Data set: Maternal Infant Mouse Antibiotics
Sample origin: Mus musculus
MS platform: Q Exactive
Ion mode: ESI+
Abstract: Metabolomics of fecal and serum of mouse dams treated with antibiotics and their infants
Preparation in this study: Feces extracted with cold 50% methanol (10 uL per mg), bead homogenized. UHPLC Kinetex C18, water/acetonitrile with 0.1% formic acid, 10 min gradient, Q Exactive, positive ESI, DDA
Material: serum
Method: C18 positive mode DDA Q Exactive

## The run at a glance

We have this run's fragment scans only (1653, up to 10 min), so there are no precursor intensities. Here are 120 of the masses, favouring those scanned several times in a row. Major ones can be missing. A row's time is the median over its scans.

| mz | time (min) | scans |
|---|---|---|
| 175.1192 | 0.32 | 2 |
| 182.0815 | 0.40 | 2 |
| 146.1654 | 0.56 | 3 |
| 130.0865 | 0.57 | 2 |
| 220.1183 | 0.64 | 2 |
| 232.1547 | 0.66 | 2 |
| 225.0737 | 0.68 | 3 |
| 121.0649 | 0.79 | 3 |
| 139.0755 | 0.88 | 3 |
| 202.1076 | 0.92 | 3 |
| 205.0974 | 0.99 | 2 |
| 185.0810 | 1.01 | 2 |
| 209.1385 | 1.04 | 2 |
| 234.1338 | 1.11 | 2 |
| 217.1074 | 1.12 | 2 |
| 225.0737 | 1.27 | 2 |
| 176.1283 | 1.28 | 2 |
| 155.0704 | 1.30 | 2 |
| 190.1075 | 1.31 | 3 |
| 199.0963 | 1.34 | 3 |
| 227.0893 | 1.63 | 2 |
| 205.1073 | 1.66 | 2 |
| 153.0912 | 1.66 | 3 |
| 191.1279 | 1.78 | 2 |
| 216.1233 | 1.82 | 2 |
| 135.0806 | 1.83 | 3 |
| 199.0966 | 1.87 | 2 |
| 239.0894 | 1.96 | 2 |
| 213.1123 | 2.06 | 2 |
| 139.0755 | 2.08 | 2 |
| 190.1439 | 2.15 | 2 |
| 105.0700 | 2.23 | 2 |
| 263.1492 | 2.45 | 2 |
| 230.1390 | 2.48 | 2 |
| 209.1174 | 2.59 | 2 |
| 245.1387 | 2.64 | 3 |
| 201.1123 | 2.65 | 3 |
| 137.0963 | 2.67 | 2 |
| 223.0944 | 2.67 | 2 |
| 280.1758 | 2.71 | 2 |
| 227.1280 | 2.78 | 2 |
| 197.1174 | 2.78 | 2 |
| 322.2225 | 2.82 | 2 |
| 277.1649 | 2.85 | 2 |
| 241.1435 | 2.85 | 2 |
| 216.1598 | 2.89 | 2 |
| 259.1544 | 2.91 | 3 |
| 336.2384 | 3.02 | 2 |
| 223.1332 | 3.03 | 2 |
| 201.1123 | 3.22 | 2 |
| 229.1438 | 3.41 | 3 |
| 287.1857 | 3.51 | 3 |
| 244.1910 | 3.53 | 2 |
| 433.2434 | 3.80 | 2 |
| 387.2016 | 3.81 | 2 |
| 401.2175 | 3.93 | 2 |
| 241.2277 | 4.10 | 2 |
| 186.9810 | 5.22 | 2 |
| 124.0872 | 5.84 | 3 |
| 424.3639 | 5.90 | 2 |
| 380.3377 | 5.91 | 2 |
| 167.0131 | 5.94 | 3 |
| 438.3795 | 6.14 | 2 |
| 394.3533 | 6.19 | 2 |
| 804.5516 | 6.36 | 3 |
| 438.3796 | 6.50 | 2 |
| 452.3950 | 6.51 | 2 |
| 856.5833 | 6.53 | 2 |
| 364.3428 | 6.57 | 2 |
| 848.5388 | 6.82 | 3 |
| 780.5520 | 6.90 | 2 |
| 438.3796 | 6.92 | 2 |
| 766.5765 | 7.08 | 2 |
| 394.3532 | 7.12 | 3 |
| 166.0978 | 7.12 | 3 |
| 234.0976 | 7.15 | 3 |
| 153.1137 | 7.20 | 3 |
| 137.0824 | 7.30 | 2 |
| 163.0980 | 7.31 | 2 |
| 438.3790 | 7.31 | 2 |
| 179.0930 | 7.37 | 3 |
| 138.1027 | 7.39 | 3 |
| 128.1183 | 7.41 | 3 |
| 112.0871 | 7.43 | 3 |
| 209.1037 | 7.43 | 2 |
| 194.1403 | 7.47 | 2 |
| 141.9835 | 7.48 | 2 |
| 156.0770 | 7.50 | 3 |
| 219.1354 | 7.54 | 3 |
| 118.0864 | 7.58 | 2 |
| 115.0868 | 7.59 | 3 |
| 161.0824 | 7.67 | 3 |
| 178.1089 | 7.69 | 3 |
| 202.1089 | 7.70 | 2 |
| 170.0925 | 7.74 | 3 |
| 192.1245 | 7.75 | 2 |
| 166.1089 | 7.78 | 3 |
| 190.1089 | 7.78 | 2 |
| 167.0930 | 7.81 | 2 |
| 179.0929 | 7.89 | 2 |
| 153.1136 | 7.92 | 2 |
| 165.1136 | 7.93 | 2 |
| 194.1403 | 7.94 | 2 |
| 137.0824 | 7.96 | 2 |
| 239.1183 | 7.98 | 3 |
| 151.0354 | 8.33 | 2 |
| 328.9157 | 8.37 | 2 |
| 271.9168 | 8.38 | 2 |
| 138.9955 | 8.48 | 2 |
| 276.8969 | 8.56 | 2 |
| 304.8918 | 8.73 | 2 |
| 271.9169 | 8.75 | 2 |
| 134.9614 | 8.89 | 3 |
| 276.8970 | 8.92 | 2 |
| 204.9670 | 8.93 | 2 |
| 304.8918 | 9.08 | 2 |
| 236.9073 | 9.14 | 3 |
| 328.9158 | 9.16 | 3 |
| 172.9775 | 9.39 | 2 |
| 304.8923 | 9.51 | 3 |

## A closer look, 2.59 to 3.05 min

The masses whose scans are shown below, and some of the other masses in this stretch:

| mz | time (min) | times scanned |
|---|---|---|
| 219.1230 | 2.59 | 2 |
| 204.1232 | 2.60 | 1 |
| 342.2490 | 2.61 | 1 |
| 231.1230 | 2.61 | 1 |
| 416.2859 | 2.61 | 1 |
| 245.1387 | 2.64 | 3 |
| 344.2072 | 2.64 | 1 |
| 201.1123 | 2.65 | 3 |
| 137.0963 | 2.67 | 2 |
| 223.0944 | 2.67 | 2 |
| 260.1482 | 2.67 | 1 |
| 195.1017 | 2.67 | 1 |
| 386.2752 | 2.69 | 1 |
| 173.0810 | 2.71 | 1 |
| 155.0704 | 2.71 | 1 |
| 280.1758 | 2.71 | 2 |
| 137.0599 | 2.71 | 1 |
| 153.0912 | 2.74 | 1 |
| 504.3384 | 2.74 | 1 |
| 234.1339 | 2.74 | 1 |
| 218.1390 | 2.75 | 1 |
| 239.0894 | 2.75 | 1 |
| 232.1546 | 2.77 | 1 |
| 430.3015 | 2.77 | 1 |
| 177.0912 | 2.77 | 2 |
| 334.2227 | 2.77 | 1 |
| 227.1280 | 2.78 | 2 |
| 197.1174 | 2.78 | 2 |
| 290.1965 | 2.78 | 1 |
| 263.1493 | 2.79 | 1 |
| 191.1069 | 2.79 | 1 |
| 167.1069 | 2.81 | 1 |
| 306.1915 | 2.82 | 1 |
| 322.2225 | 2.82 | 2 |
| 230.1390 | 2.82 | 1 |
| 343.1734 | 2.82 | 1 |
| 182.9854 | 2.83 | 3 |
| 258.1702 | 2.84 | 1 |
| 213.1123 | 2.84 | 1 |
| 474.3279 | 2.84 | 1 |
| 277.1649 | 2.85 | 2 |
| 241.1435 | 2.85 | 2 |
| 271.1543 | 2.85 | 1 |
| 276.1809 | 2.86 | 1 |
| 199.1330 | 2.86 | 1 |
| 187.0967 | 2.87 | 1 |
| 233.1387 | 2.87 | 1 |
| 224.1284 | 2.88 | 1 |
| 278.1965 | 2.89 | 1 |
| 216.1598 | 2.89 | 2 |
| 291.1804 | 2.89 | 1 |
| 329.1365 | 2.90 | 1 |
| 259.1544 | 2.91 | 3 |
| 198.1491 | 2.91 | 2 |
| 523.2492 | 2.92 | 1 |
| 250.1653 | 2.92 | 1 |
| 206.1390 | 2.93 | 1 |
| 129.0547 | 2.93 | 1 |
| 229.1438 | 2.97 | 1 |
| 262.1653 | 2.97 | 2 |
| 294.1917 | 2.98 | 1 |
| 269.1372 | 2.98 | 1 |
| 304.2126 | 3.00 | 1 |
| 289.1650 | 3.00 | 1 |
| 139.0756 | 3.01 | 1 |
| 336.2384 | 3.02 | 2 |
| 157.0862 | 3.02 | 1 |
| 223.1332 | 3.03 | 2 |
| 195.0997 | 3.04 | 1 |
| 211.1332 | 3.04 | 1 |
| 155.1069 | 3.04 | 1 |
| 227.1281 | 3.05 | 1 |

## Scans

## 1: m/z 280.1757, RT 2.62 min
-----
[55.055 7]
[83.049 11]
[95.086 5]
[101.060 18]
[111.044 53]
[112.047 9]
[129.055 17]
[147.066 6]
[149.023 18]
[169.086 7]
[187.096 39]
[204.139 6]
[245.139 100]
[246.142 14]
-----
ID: [M+NH4]+ of C12H22O6; a weak lead is bis(2-hydroxypropyl) hexanedioate, CC(O)COC(=O)CCCCC(=O)OCC(C)O or something close to it. (p = 0.50). Class: Fatty Acyls.
Peaks: m/z 245.139 C12H21O5+ (loss of H2O + NH3); m/z 187.096 C9H15O4+; m/z 169.086 C9H13O3+; m/z 147.066 C6H11O4+ (loss of C6H15NO2); m/z 129.055 C6H9O3+; m/z 111.044 C6H7O2+; m/z 101.060 C5H9O2+ (loss of C7H17NO4); m/z 95.086 C7H11+; m/z 83.049 C5H7O+; m/z 55.055 C4H7+
Chance of each structure for C12H22O6 [M+NH4]+: bis(2-hydroxypropyl) hexanedioate, CC(O)COC(=O)CCCCC(=O)OCC(C)O, p=39%; bis(1-hydroxypropan-2-yl) hexanedioate, CC(CO)OC(=O)CCCCC(=O)OC(C)CO, p=7%; bis(3-hydroxypropyl) hexanedioate, O=C(CCCCC(=O)OCCCO)OCCCO, p=4%; not listed, p=50%

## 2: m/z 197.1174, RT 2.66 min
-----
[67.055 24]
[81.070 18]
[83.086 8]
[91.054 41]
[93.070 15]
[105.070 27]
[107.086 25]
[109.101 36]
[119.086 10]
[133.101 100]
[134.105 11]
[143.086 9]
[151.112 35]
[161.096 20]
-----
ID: The ion is C11H17O3+. (p = 1.00).
Peaks: m/z 161.096 C11H13O+ (loss of 2 H2O); m/z 151.112 C10H15O+ (loss of CH2O2); m/z 143.086 C11H11+ (loss of 3 H2O); m/z 133.101 C10H13+ (loss of CH2O2 + H2O); m/z 119.086 C9H11+ (loss of C2H6O3); m/z 109.101 C8H13+ (loss of C3H4O3); m/z 107.086 C8H11+ (loss of C3H6O3); m/z 105.070 C8H9+ (loss of C3H8O3); m/z 93.070 C7H9+ (loss of C4H8O3); m/z 91.054 C7H7+ (loss of C4H10O3); m/z 83.086 C6H11+ (loss of C5H6O3); m/z 81.070 C6H9+ (loss of C5H8O3); m/z 67.055 C5H7+ (loss of C6H10O3)
Chance of each structure for C11H16O3 [M+H]+: Loliolide, CC1(C)CC(O)CC2(C)OC(=O)C=C12, p=27%; 1-oxacyclododec-9-ene-2,12-dione, O=C1CC=CCCCCCCC(=O)O1, p=4%; not listed, p=69%

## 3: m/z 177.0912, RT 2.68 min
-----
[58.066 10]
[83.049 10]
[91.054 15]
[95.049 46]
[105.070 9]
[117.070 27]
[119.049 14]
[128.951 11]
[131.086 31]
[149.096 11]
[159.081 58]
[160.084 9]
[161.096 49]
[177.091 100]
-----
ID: The ion is C11H13O2+. (p = 1.00).
Peaks: m/z 177.091 C11H13O2+ precursor; m/z 159.081 C11H11O+ (loss of H2O); m/z 149.096 C10H13O+ (loss of CO); m/z 131.086 C10H11+ (loss of CH2O2); m/z 119.049 C8H7O+ (loss of C3H6O); m/z 117.070 C9H9+ (loss of C2H4O2); m/z 105.070 C8H9+ (loss of C3H4O2); m/z 95.049 C6H7O+ (loss of C5H6O); m/z 91.054 C7H7+ (loss of C4H6O2); m/z 83.049 C5H7O+ (loss of C6H6O)

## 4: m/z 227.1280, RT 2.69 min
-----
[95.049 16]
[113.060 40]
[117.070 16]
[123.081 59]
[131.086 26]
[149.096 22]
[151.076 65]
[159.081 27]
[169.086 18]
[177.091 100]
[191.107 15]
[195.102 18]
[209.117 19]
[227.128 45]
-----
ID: The ion is C12H19O4+. (p = 1.00).
Peaks: m/z 227.128 C12H19O4+ precursor; m/z 209.117 C12H17O3+ (loss of H2O); m/z 195.102 C11H15O3+ (loss of CH4O); m/z 191.107 C12H15O2+ (loss of 2 H2O); m/z 177.091 C11H13O2+; m/z 169.086 C9H13O3+ (loss of C3H6O); m/z 159.081 C11H11O+; m/z 151.076 C9H11O2+ (loss of C3H8O2); m/z 149.096 C10H13O+ (loss of C2H6O3); m/z 131.086 C10H11+; m/z 123.081 C8H11O+ (loss of C4H8O3); m/z 117.070 C9H9+; m/z 113.060 C6H9O2+ (loss of C6H10O2); m/z 95.049 C6H7O+ (loss of C6H12O3)

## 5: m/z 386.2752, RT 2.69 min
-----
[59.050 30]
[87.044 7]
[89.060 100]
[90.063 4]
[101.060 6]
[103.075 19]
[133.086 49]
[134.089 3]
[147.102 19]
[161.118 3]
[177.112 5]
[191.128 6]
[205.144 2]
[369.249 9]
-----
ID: C17H40NO8+; most likely C17H36O8 as [M+NH4]+. No structure assigned. (p = 0.99). Class: Organooxygen compounds.
Peaks: m/z 369.249 C17H37O8+ (loss of NH3); m/z 191.128 C9H19O4+; m/z 177.112 C8H17O4+; m/z 147.102 C7H15O3+; m/z 133.086 C6H13O3+; m/z 103.075 C5H11O2+; m/z 101.060 C5H9O2+; m/z 89.060 C4H9O2+; m/z 87.044 C4H7O2+; m/z 59.050 C3H7O+

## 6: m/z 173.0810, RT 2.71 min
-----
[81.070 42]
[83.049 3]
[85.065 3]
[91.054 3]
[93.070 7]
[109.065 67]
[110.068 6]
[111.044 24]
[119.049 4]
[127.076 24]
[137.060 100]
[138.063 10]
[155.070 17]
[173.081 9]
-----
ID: The ion is C8H13O4+. (p = 1.00).
Peaks: m/z 173.081 C8H13O4+ precursor; m/z 155.070 C8H11O3+ (loss of H2O); m/z 137.060 C8H9O2+ (loss of 2 H2O); m/z 127.076 C7H11O2+ (loss of CH2O2); m/z 111.044 C6H7O2+ (loss of C2H6O2); m/z 109.065 C7H9O+ (loss of CH2O2 + H2O); m/z 93.070 C7H9+ (loss of CH4O4); m/z 81.070 C6H9+ (loss of C2H4O4)

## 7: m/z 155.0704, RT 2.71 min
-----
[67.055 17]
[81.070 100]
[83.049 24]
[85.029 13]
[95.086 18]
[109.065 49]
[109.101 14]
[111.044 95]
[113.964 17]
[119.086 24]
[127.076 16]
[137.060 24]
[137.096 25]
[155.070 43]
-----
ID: The ion is C8H11O3+. (p = 1.00).
Peaks: m/z 155.070 C8H11O3+ precursor; m/z 137.060 C8H9O2+ (loss of H2O); m/z 127.076 C7H11O2+ (loss of CO); m/z 111.044 C6H7O2+ (loss of C2H4O); m/z 109.065 C7H9O+ (loss of CH2O2); m/z 85.029 C4H5O2+ (loss of C4H6O); m/z 83.049 C5H7O+ (loss of C3H4O2); m/z 81.070 C6H9+ (loss of C2H2O3); m/z 67.055 C5H7+ (loss of C3H4O3)

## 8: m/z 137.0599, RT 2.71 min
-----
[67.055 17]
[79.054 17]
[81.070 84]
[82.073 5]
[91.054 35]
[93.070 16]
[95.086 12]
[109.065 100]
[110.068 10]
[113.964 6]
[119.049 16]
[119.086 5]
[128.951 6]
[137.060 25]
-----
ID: The ion is C8H9O2+. (p = 1.00).
Peaks: m/z 137.060 C8H9O2+ precursor; m/z 119.049 C8H7O+ (loss of H2O); m/z 109.065 C7H9O+ (loss of CO); m/z 93.070 C7H9+ (loss of CO2); m/z 91.054 C7H7+ (loss of CH2O2); m/z 81.070 C6H9+ (loss of C2O2); m/z 79.054 C6H7+ (loss of C2H2O2); m/z 67.055 C5H7+ (loss of C3H2O2)

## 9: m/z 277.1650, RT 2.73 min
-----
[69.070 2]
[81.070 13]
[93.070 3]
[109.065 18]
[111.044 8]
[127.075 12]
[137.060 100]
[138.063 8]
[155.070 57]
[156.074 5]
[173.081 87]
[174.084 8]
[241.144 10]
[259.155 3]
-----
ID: Ion formula probably C13H25O6+. (p = 0.82).
Peaks: m/z 241.144 C13H21O4+ (loss of 2 H2O); m/z 173.081 C8H13O4+ (loss of C5H12O2); m/z 137.060 C8H9O2+; m/z 127.075 C7H11O2+ (loss of C6H14O4); m/z 111.044 C6H7O2+; m/z 109.065 C7H9O+; m/z 81.070 C6H9+ (loss of C7H16O6)

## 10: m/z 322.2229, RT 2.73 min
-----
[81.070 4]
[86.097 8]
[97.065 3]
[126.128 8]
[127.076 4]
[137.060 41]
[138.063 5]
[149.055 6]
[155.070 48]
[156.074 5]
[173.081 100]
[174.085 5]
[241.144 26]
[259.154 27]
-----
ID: The ion is C15H32NO6+. (p = 0.92).
Peaks: m/z 259.154 C13H23O5+; m/z 241.144 C13H21O4+; m/z 173.081 C8H13O4+; m/z 155.070 C8H11O3+; m/z 137.060 C8H9O2+; m/z 127.076 C7H11O2+

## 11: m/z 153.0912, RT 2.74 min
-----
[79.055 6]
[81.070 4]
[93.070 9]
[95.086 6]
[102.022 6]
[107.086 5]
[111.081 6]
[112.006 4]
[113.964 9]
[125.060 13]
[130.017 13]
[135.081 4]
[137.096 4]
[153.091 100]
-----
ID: The ion is C9H13O2+. (p = 0.99).
Peaks: m/z 153.091 C9H13O2+ precursor; m/z 135.081 C9H11O+ (loss of H2O); m/z 125.060 C7H9O2+ (loss of C2H4); m/z 111.081 C7H11O+ (loss of C2H2O); m/z 107.086 C8H11+ (loss of CH2O2); m/z 95.086 C7H11+ (loss of C2H2O2); m/z 93.070 C7H9+ (loss of C2H4O2); m/z 81.070 C6H9+ (loss of C3H4O2); m/z 79.055 C6H7+ (loss of C3H6O2)

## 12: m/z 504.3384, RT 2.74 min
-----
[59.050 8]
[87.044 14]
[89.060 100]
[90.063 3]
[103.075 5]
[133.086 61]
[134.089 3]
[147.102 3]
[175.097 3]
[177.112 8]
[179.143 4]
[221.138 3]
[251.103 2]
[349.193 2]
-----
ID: [M+NH4]+ of C22H46O11; best candidate, uncertain: CCOCCOCCOCCOCCOCCOCCOCCOCCOCCOCCO. (p = 0.61). Class: Organooxygen compounds.
Peaks: m/z 179.143 C12H19O+; m/z 177.112 C8H17O4+; m/z 133.086 C6H13O3+; m/z 103.075 C5H11O2+; m/z 89.060 C4H9O2+; m/z 87.044 C4H7O2+; m/z 59.050 C3H7O+
Chance of each structure for C22H46O11 [M+NH4]+: CCOCCOCCOCCOCCOCCOCCOCCOCCOCCOCCO, p=61%; OCCOCCOCCOCCOCCCCOCCOCCOCCOCCOCCO, p=3%; not listed, p=36%

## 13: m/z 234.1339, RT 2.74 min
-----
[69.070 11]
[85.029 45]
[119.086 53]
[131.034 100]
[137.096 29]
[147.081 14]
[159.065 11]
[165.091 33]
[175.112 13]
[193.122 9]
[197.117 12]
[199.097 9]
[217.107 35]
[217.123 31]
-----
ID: C10H20NO5+; most likely C10H16O5 as [M+NH4]+. No structure assigned. (p = 0.99).
Peaks: m/z 217.107 C10H17O5+ (loss of NH3); m/z 199.097 C10H15O4+ (loss of H2O + NH3); m/z 159.065 C7H11O4+ (loss of C3H9NO); m/z 137.096 C9H13O+; m/z 131.034 C5H7O4+ (loss of C5H13NO); m/z 119.086 C9H11+; m/z 85.029 C4H5O2+ (loss of C6H15NO3); m/z 69.070 C5H9+ (loss of C5H11NO5)

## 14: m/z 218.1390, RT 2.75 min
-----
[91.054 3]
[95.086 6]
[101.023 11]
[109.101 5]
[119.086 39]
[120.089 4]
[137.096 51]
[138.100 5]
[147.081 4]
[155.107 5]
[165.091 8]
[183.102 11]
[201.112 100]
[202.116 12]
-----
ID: The ion is C10H20NO4+. (p = 1.00).
Peaks: m/z 201.112 C10H17O4+ (loss of NH3); m/z 183.102 C10H15O3+ (loss of H2O + NH3); m/z 165.091 C10H13O2+ (loss of 2 H2O + NH3); m/z 155.107 C9H15O2+ (loss of CH5NO2); m/z 137.096 C9H13O+; m/z 119.086 C9H11+; m/z 109.101 C8H13+ (loss of C2H7NO4); m/z 101.023 C4H5O3+ (loss of C6H15NO); m/z 95.086 C7H11+ (loss of C3H9NO4)

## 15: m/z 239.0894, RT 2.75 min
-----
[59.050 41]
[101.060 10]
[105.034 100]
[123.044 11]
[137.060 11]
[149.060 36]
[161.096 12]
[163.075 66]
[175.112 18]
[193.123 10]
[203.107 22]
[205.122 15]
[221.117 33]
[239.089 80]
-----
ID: Elutes with scan 13, and together they fit one molecule, C10H16O5, as [M+NH4]+ there and [M+Na]+ here. The ion is then C10H16NaO5+.
Peaks: m/z 239.089 C10H16NaO5+ precursor; m/z 163.075 C10H11O2+; m/z 149.060 C9H9O2+; m/z 137.060 C8H9O2+; m/z 123.044 C7H7O2+; m/z 105.034 C7H5O+; m/z 101.060 C5H9O2+ (loss of C5H7NaO3); m/z 59.050 C3H7O+ (loss of C7H9NaO4)

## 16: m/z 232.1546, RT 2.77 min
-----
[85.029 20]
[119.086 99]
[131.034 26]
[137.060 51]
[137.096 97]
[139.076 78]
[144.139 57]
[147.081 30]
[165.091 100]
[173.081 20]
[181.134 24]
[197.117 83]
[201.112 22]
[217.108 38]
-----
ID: The ion is C11H22NO4+. (p = 1.00).
Peaks: m/z 201.112 C10H17O4+ (loss of CH5N); m/z 197.117 C11H17O3+ (loss of H2O + NH3); m/z 173.081 C8H13O4+ (loss of C3H9N); m/z 165.091 C10H13O2+; m/z 147.081 C10H11O+; m/z 139.076 C8H11O2+; m/z 137.096 C9H13O+; m/z 137.060 C8H9O2+; m/z 131.034 C5H7O4+ (loss of C6H15N); m/z 119.086 C9H11+; m/z 85.029 C4H5O2+ (loss of C7H17NO2)

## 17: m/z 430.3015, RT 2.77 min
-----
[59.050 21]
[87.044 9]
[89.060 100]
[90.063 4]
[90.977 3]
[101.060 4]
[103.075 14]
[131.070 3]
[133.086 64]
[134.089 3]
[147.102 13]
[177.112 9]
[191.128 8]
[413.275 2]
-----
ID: C19H44NO9+; most likely C19H40O9 as [M+NH4]+. No structure assigned. (p = 0.96). Class: Organooxygen compounds.
Peaks: m/z 191.128 C9H19O4+; m/z 177.112 C8H17O4+; m/z 147.102 C7H15O3+; m/z 133.086 C6H13O3+; m/z 103.075 C5H11O2+; m/z 101.060 C5H9O2+; m/z 89.060 C4H9O2+; m/z 87.044 C4H7O2+; m/z 59.050 C3H7O+

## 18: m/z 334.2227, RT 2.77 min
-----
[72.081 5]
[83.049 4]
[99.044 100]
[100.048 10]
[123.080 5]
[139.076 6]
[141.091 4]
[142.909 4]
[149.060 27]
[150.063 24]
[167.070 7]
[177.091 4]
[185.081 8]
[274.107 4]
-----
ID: Ion formula probably C16H32NO6+. (p = 0.67).
Peaks: m/z 167.070 C9H11O3+; m/z 149.060 C9H9O2+; m/z 139.076 C8H11O2+; m/z 123.080 C8H11O+; m/z 99.044 C5H7O2+; m/z 72.081 C4H10N+

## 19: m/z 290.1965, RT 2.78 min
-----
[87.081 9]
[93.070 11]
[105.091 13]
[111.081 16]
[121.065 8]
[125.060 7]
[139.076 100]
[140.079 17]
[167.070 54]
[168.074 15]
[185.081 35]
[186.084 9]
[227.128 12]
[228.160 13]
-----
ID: C14H28NO5+; most likely C14H24O5 as [M+NH4]+. No structure assigned. (p = 0.97).
Peaks: m/z 228.160 C12H22NO3+ (loss of C2H6O2); m/z 227.128 C12H19O4+; m/z 139.076 C8H11O2+; m/z 125.060 C7H9O2+; m/z 121.065 C8H9O+; m/z 111.081 C7H11O+ (loss of C7H17NO4); m/z 105.091 C5H13O2+ (loss of C9H15NO3); m/z 93.070 C7H9+; m/z 87.081 C5H11O+

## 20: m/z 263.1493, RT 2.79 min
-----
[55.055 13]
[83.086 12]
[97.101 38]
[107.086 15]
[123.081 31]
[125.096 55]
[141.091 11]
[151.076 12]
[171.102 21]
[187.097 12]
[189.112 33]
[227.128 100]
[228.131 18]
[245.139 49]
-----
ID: Comes out with scan 1, and together they fit one molecule, C12H22O6, as [M+NH4]+ there and [M+H]+ here. Likely the lipid MG 9:1;O2 (C12H22O6, [M+H]+). (p = 0.75).
Peaks: m/z 245.139 C12H21O5+ (loss of H2O); m/z 227.128 C12H19O4+ (loss of 2 H2O); m/z 189.112 C9H17O4+ (loss of C3H6O2); m/z 187.097 C9H15O4+ (loss of C3H8O2); m/z 171.102 C9H15O3+ (loss of C3H8O3); m/z 151.076 C9H11O2+; m/z 141.091 C8H13O2+ (loss of C4H10O4); m/z 125.096 C8H13O+ (loss of C4H10O5); m/z 123.081 C8H11O+; m/z 107.086 C8H11+; m/z 97.101 C7H13+ (loss of C5H10O6); m/z 83.086 C6H11+ (loss of C6H12O6); m/z 55.055 C4H7+

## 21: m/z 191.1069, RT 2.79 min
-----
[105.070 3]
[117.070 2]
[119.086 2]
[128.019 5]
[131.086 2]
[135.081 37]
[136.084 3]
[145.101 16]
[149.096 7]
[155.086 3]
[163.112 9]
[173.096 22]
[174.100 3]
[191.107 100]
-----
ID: The ion is C12H15O2+. (p = 1.00).
Peaks: m/z 191.107 C12H15O2+ precursor; m/z 173.096 C12H13O+ (loss of H2O); m/z 163.112 C11H15O+ (loss of CO); m/z 155.086 C12H11+ (loss of 2 H2O); m/z 149.096 C10H13O+ (loss of C2H2O); m/z 145.101 C11H13+ (loss of CH2O2); m/z 135.081 C9H11O+ (loss of C3H4O); m/z 131.086 C10H11+ (loss of C2H4O2); m/z 119.086 C9H11+ (loss of C3H4O2); m/z 117.070 C9H9+ (loss of C3H6O2); m/z 105.070 C8H9+ (loss of C4H6O2)

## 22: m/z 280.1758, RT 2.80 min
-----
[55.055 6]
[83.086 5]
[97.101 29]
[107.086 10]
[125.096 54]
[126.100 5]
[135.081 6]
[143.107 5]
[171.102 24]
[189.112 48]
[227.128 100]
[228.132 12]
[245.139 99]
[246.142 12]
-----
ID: Comes out with scan 20, and together they fit one molecule, C12H22O6, as [M+H]+ there and [M+NH4]+ here. The ion is then C12H26NO6+.
Peaks: m/z 245.139 C12H21O5+ (loss of H2O + NH3); m/z 227.128 C12H19O4+ (loss of 2 H2O + NH3); m/z 189.112 C9H17O4+ (loss of C3H9NO2); m/z 171.102 C9H15O3+; m/z 143.107 C8H15O2+ (loss of C4H11NO4); m/z 135.081 C9H11O+; m/z 125.096 C8H13O+; m/z 107.086 C8H11+; m/z 97.101 C7H13+ (loss of C5H13NO6); m/z 83.086 C6H11+ (loss of C6H15NO6); m/z 55.055 C4H7+

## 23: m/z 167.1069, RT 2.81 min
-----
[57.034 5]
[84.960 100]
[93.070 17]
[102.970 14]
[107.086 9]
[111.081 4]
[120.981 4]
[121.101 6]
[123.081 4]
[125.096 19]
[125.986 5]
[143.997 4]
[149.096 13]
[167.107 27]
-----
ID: C10H15O2+; most likely C10H14O2 as [M+H]+. No structure assigned. Some main peaks are unassigned, so the spectrum may be mixed.

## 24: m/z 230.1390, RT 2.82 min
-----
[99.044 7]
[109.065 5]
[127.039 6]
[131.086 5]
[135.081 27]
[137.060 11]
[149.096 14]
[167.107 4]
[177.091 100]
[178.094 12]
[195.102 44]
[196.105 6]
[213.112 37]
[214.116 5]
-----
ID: C11H20NO4+; most likely C11H16O4 as [M+NH4]+. No structure assigned. (p = 0.99).
Peaks: m/z 213.112 C11H17O4+ (loss of NH3); m/z 195.102 C11H15O3+ (loss of H2O + NH3); m/z 177.091 C11H13O2+ (loss of 2 H2O + NH3); m/z 149.096 C10H13O+; m/z 137.060 C8H9O2+; m/z 135.081 C9H11O+; m/z 131.086 C10H11+; m/z 127.039 C6H7O3+ (loss of C5H13NO); m/z 109.065 C7H9O+ (loss of C4H11NO3); m/z 99.044 C5H7O2+ (loss of C6H13NO2)
Chance of each structure for C11H16O4 [M+NH4]+: 3-(2-methyl-5-oxooxolan-2-yl)hexane-2,5-dione, CC(=O)CC(C(C)=O)C1(C)CCC(=O)O1, p=8%; CC(=O)CCCC(=O)C1(C)CCC(=O)O1 (in silico), p=7%; not listed, p=85%

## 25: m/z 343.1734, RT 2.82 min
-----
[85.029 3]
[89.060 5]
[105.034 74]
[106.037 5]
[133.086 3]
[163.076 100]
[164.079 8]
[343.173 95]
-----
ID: Tentative formulas, best first: C15H28NaO7+ 0.18; C21H27O2S+ 0.12. Low-mass fragments fit 89.060 C4H9O2+.

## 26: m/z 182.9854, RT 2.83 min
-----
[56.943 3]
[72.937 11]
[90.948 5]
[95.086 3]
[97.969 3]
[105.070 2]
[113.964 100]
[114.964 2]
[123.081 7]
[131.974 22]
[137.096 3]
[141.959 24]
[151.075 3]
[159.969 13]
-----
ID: Likely inorganic or metal-containing ion. (p = 0.80)

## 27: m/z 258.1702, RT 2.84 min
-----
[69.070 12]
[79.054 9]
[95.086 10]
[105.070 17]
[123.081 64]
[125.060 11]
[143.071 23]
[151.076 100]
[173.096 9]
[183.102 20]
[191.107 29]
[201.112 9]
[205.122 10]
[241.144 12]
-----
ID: C13H24NO4+; most likely C13H20O4 as [M+NH4]+. No structure assigned. (p = 0.93).
Peaks: m/z 241.144 C13H21O4+ (loss of NH3); m/z 205.122 C13H17O2+ (loss of 2 H2O + NH3); m/z 201.112 C10H17O4+ (loss of C3H7N); m/z 191.107 C12H15O2+; m/z 183.102 C10H15O3+ (loss of C3H9NO); m/z 173.096 C12H13O+; m/z 143.071 C7H11O3+ (loss of C6H13NO); m/z 125.060 C7H9O2+ (loss of C6H15NO2); m/z 123.081 C8H11O+ (loss of C5H13NO3); m/z 105.070 C8H9+; m/z 95.086 C7H11+ (loss of C6H13NO4); m/z 79.054 C6H7+ (loss of C7H17NO4); m/z 69.070 C5H9+ (loss of C8H15NO4)
Chance of each structure for C13H20O4 [M+NH4]+: CC(=O)CC1CCC2OC3CC2(COC3C)O1, p=7%; bis(prop-2-enyl) heptanedioate, C=CCOC(=O)CCCCCC(=O)OCC=C, p=4%; not listed, p=89%

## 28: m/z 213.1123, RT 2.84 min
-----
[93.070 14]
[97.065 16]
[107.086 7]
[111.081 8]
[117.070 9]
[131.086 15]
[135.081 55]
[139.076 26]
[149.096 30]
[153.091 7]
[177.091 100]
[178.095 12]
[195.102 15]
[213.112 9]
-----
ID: Appears at about the same time as scan 24, and the two masses fit one molecule, C11H16O4, as [M+NH4]+ there and [M+H]+ here. So this ion is probably C11H17O4+.
Peaks: m/z 213.112 C11H17O4+ precursor; m/z 195.102 C11H15O3+ (loss of H2O); m/z 177.091 C11H13O2+ (loss of 2 H2O); m/z 153.091 C9H13O2+ (loss of C2H4O2); m/z 149.096 C10H13O+ (loss of CH2O2 + H2O); m/z 139.076 C8H11O2+ (loss of C3H6O2); m/z 135.081 C9H11O+ (loss of C2H6O3); m/z 131.086 C10H11+; m/z 117.070 C9H9+; m/z 111.081 C7H11O+ (loss of C4H6O3); m/z 107.086 C8H11+ (loss of C3H6O4); m/z 97.065 C6H9O+ (loss of C5H8O3); m/z 93.070 C7H9+ (loss of C4H8O4)

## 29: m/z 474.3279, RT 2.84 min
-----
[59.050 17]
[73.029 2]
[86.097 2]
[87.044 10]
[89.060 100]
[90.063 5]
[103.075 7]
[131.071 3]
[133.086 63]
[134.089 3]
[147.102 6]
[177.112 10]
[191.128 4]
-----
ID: C21H48NO10+; most likely C21H44O10 as [M+NH4]+. No structure assigned. (p = 0.99). Class: Organooxygen compounds.
Peaks: m/z 177.112 C8H17O4+; m/z 147.102 C7H15O3+; m/z 133.086 C6H13O3+; m/z 103.075 C5H11O2+; m/z 89.060 C4H9O2+; m/z 87.044 C4H7O2+; m/z 59.050 C3H7O+
Chance of each structure for C21H44O10 [M+NH4]+: CCOCCOCCOCCOCCOCCOCCOCCOCCOCCOC, p=12%; not listed, p=88%

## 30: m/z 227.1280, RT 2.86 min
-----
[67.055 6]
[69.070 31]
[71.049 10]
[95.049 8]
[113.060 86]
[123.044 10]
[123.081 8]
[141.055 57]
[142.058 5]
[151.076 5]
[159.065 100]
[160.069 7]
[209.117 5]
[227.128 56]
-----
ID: The ion is C12H19O4+. (p = 1.00).
Peaks: m/z 227.128 C12H19O4+ precursor; m/z 209.117 C12H17O3+ (loss of H2O); m/z 159.065 C7H11O4+ (loss of C5H8); m/z 151.076 C9H11O2+ (loss of C3H8O2); m/z 141.055 C7H9O3+ (loss of C5H10O); m/z 123.081 C8H11O+ (loss of C4H8O3); m/z 123.044 C7H7O2+ (loss of C5H12O2); m/z 113.060 C6H9O2+ (loss of C6H10O2); m/z 95.049 C6H7O+ (loss of C6H12O3); m/z 71.049 C4H7O+ (loss of C8H12O3); m/z 69.070 C5H9+ (loss of C7H10O4); m/z 67.055 C5H7+ (loss of C7H12O4)

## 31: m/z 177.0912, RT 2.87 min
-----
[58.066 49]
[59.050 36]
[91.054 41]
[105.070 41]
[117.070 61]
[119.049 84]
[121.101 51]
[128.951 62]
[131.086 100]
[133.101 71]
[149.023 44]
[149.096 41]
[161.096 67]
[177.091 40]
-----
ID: C11H13O2+; most likely C11H12O2 as [M+H]+. No structure assigned. (p = 0.85).
Peaks: m/z 177.091 C11H13O2+ precursor; m/z 149.096 C10H13O+ (loss of CO); m/z 133.101 C10H13+ (loss of CO2); m/z 131.086 C10H11+ (loss of CH2O2); m/z 121.101 C9H13+ (loss of C2O2); m/z 119.049 C8H7O+ (loss of C3H6O); m/z 117.070 C9H9+ (loss of C2H4O2); m/z 105.070 C8H9+ (loss of C3H4O2); m/z 91.054 C7H7+ (loss of C4H6O2); m/z 59.050 C3H7O+ (loss of C8H6O)
Chance of each structure for C11H12O2 [M+H]+: Allyl phenylacetate, C=CCOC(=O)Cc1ccccc1, p=9%; Cinnamyl acetate, CC(=O)OCC=Cc1ccccc1, p=7%; not listed, p=84%

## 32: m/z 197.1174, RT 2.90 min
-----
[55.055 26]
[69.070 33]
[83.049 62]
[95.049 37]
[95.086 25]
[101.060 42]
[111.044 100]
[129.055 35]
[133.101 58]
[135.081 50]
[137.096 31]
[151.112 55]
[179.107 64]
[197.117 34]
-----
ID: The ion is C11H17O3+. (p = 1.00).
Peaks: m/z 197.117 C11H17O3+ precursor; m/z 179.107 C11H15O2+ (loss of H2O); m/z 151.112 C10H15O+ (loss of CH2O2); m/z 137.096 C9H13O+ (loss of C2H4O2); m/z 135.081 C9H11O+ (loss of C2H6O2); m/z 133.101 C10H13+ (loss of CH2O2 + H2O); m/z 129.055 C6H9O3+ (loss of C5H8); m/z 111.044 C6H7O2+ (loss of C5H10O); m/z 101.060 C5H9O2+ (loss of C6H8O); m/z 95.086 C7H11+ (loss of C4H6O3); m/z 95.049 C6H7O+ (loss of C5H10O2); m/z 83.049 C5H7O+ (loss of C6H10O2); m/z 69.070 C5H9+ (loss of C6H8O3); m/z 55.055 C4H7+ (loss of C7H10O3)

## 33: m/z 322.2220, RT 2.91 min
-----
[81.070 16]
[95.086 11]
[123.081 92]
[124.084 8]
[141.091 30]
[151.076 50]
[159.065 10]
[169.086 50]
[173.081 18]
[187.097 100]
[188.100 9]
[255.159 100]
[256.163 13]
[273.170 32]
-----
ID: C15H32NO6+; most likely C15H28O6 as [M+NH4]+. No structure assigned. (p = 0.75).
Peaks: m/z 273.170 C14H25O5+; m/z 255.159 C14H23O4+; m/z 173.081 C8H13O4+; m/z 169.086 C9H13O3+; m/z 159.065 C7H11O4+; m/z 151.076 C9H11O2+; m/z 141.091 C8H13O2+; m/z 123.081 C8H11O+; m/z 95.086 C7H11+; m/z 81.070 C6H9+

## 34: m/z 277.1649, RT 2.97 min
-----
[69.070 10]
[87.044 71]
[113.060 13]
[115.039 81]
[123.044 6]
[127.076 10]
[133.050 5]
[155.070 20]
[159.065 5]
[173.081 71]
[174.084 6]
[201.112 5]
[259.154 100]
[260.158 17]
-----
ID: C13H25O6+; most likely C13H24O6 as [M+H]+. No structure assigned. (p = 0.99). Class: Fatty Acyls.
Peaks: m/z 259.154 C13H23O5+ (loss of H2O); m/z 201.112 C10H17O4+ (loss of C3H8O2); m/z 173.081 C8H13O4+ (loss of C5H12O2); m/z 159.065 C7H11O4+ (loss of C6H14O2); m/z 133.050 C5H9O4+ (loss of C8H16O2); m/z 127.076 C7H11O2+ (loss of C6H14O4); m/z 123.044 C7H7O2+; m/z 115.039 C5H7O3+ (loss of C8H18O3); m/z 113.060 C6H9O2+ (loss of C7H16O4); m/z 87.044 C4H7O2+ (loss of C9H18O4); m/z 69.070 C5H9+

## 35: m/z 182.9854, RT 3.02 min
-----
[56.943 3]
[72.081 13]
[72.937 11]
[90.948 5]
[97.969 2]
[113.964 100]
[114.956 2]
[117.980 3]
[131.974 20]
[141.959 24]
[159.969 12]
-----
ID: Likely inorganic or metal-containing ion. (p = 0.80)

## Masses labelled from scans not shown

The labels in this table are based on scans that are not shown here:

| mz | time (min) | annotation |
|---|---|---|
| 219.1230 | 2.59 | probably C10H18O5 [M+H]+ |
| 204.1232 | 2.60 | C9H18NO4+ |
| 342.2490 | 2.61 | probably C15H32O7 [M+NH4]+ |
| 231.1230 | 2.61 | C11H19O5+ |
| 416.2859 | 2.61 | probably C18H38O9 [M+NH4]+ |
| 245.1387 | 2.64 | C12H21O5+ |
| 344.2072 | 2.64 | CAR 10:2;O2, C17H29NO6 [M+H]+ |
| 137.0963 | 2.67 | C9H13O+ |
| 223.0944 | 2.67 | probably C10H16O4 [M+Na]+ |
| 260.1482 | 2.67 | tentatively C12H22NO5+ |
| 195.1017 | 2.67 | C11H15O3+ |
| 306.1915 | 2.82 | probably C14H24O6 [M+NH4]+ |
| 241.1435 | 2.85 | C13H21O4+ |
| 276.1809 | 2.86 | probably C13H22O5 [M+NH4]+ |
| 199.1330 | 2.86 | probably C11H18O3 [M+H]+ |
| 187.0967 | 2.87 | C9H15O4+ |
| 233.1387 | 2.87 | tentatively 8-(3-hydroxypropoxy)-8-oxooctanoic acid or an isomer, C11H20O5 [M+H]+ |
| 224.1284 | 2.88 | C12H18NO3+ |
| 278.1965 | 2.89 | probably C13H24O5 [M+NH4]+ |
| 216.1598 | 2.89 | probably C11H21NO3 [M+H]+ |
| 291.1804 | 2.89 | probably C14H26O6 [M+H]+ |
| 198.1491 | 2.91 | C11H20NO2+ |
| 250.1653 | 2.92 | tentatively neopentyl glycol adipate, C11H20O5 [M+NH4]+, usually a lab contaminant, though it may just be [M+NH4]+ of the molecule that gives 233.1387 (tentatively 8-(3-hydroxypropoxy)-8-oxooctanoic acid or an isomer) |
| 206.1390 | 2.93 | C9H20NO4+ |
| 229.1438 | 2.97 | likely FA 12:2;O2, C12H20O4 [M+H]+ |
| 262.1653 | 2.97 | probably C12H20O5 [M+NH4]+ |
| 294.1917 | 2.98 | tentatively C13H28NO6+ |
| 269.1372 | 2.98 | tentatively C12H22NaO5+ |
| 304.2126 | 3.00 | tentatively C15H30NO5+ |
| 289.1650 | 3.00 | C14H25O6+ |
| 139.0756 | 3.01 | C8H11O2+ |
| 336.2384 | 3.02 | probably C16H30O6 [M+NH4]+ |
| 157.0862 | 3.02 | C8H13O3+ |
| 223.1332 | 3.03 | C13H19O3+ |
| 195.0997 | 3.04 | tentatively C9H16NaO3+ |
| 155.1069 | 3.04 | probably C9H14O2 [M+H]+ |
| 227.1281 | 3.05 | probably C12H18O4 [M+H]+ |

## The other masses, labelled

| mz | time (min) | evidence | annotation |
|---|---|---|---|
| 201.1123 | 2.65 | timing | probably [M+H]+ of the molecule that gives 223.0944 (C10H16O4) |
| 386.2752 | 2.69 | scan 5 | probably C17H36O8 [M+NH4]+ |
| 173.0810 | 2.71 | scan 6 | C8H13O4+ |
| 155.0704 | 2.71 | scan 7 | C8H11O3+ |
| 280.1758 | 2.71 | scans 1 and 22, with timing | tentatively bis(2-hydroxypropyl) hexanedioate or an isomer, C12H22O6 [M+NH4]+, usually a lab contaminant, though it may just be [M+NH4]+ of the molecule that gives 263.1493 (likely MG 9:1;O2) |
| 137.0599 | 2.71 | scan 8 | C8H9O2+ |
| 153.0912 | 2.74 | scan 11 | C9H13O2+ |
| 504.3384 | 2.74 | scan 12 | tentatively CCOCCOCCOCCOCCOCCOCCOCCOCCOCCOCCO, C22H46O11 [M+NH4]+, usually a lab contaminant |
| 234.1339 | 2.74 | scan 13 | probably C10H16O5 [M+NH4]+ |
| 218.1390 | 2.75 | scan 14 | C10H20NO4+ |
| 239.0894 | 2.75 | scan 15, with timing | probably [M+Na]+ of the molecule that gives 234.1339 (C10H16O5) |
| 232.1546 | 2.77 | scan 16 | C11H22NO4+ |
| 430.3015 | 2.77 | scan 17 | probably C19H40O9 [M+NH4]+ |
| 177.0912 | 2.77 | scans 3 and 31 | probably C11H12O2 [M+H]+ |
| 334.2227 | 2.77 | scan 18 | tentatively C16H32NO6+ |
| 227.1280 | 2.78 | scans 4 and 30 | C12H19O4+ |
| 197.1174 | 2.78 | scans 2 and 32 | C11H17O3+ |
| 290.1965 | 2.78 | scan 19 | probably C14H24O5 [M+NH4]+ |
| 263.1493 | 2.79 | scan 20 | likely MG 9:1;O2, C12H22O6 [M+H]+ |
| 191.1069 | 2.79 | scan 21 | C12H15O2+ |
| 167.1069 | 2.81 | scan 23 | probably C10H14O2 [M+H]+ (the spectrum may be mixed) |
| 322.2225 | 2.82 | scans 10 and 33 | probably C15H28O6 [M+NH4]+ |
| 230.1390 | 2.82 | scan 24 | probably C11H16O4 [M+NH4]+ |
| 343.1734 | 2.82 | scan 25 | unassigned |
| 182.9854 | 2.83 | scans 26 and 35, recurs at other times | probably an inorganic or metal-containing ion (perhaps background, or a peak's tail) |
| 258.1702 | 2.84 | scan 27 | probably C13H20O4 [M+NH4]+ |
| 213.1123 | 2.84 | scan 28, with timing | probably [M+H]+ of the molecule that gives 230.1390 (C11H16O4) |
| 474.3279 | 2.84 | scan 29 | probably C21H44O10 [M+NH4]+ |
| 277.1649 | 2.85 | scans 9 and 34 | probably C13H24O6 [M+H]+ |
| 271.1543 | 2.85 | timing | probably [M+H-H2O]+ of the molecule that gives 306.1915 (C14H24O6) |
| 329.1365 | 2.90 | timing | probably [M+K]+ of the molecule that gives 291.1804 (C14H26O6) |
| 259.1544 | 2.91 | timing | probably [M+H-H2O]+ of the molecule that gives 277.1649 (C13H24O6) |
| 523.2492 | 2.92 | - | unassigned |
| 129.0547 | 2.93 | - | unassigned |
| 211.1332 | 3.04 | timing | probably [M+H-H2O]+ of the molecule that gives 229.1438 (likely FA 12:2;O2) |

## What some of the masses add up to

- At 2.67 min, 2 masses probably come from one molecule, C10H16O4: 223.0944 [M+Na]+ and 201.1123 [M+H]+.
- At 2.74 min, 2 masses probably come from one molecule, C10H16O5: 234.1339 [M+NH4]+ and 239.0894 [M+Na]+.
- At 2.82 min, 2 masses probably come from one molecule, C14H24O6: 306.1915 [M+NH4]+ and 271.1543 [M+H-H2O]+.
- At 2.82 min, 2 masses probably come from one molecule, C11H16O4: 230.1390 [M+NH4]+ and 213.1123 [M+H]+.
- At 2.85 min, 2 masses probably come from one molecule, C13H24O6: 277.1649 [M+H]+ and 259.1544 [M+H-H2O]+.
- At 2.89 min, 2 masses probably come from one molecule, C14H26O6: 291.1804 [M+H]+ and 329.1365 [M+K]+.
- At 2.97 min, 2 masses probably come from one molecule, likely FA 12:2;O2 (C12H20O4): 229.1438 [M+H]+ and 211.1332 [M+H-H2O]+.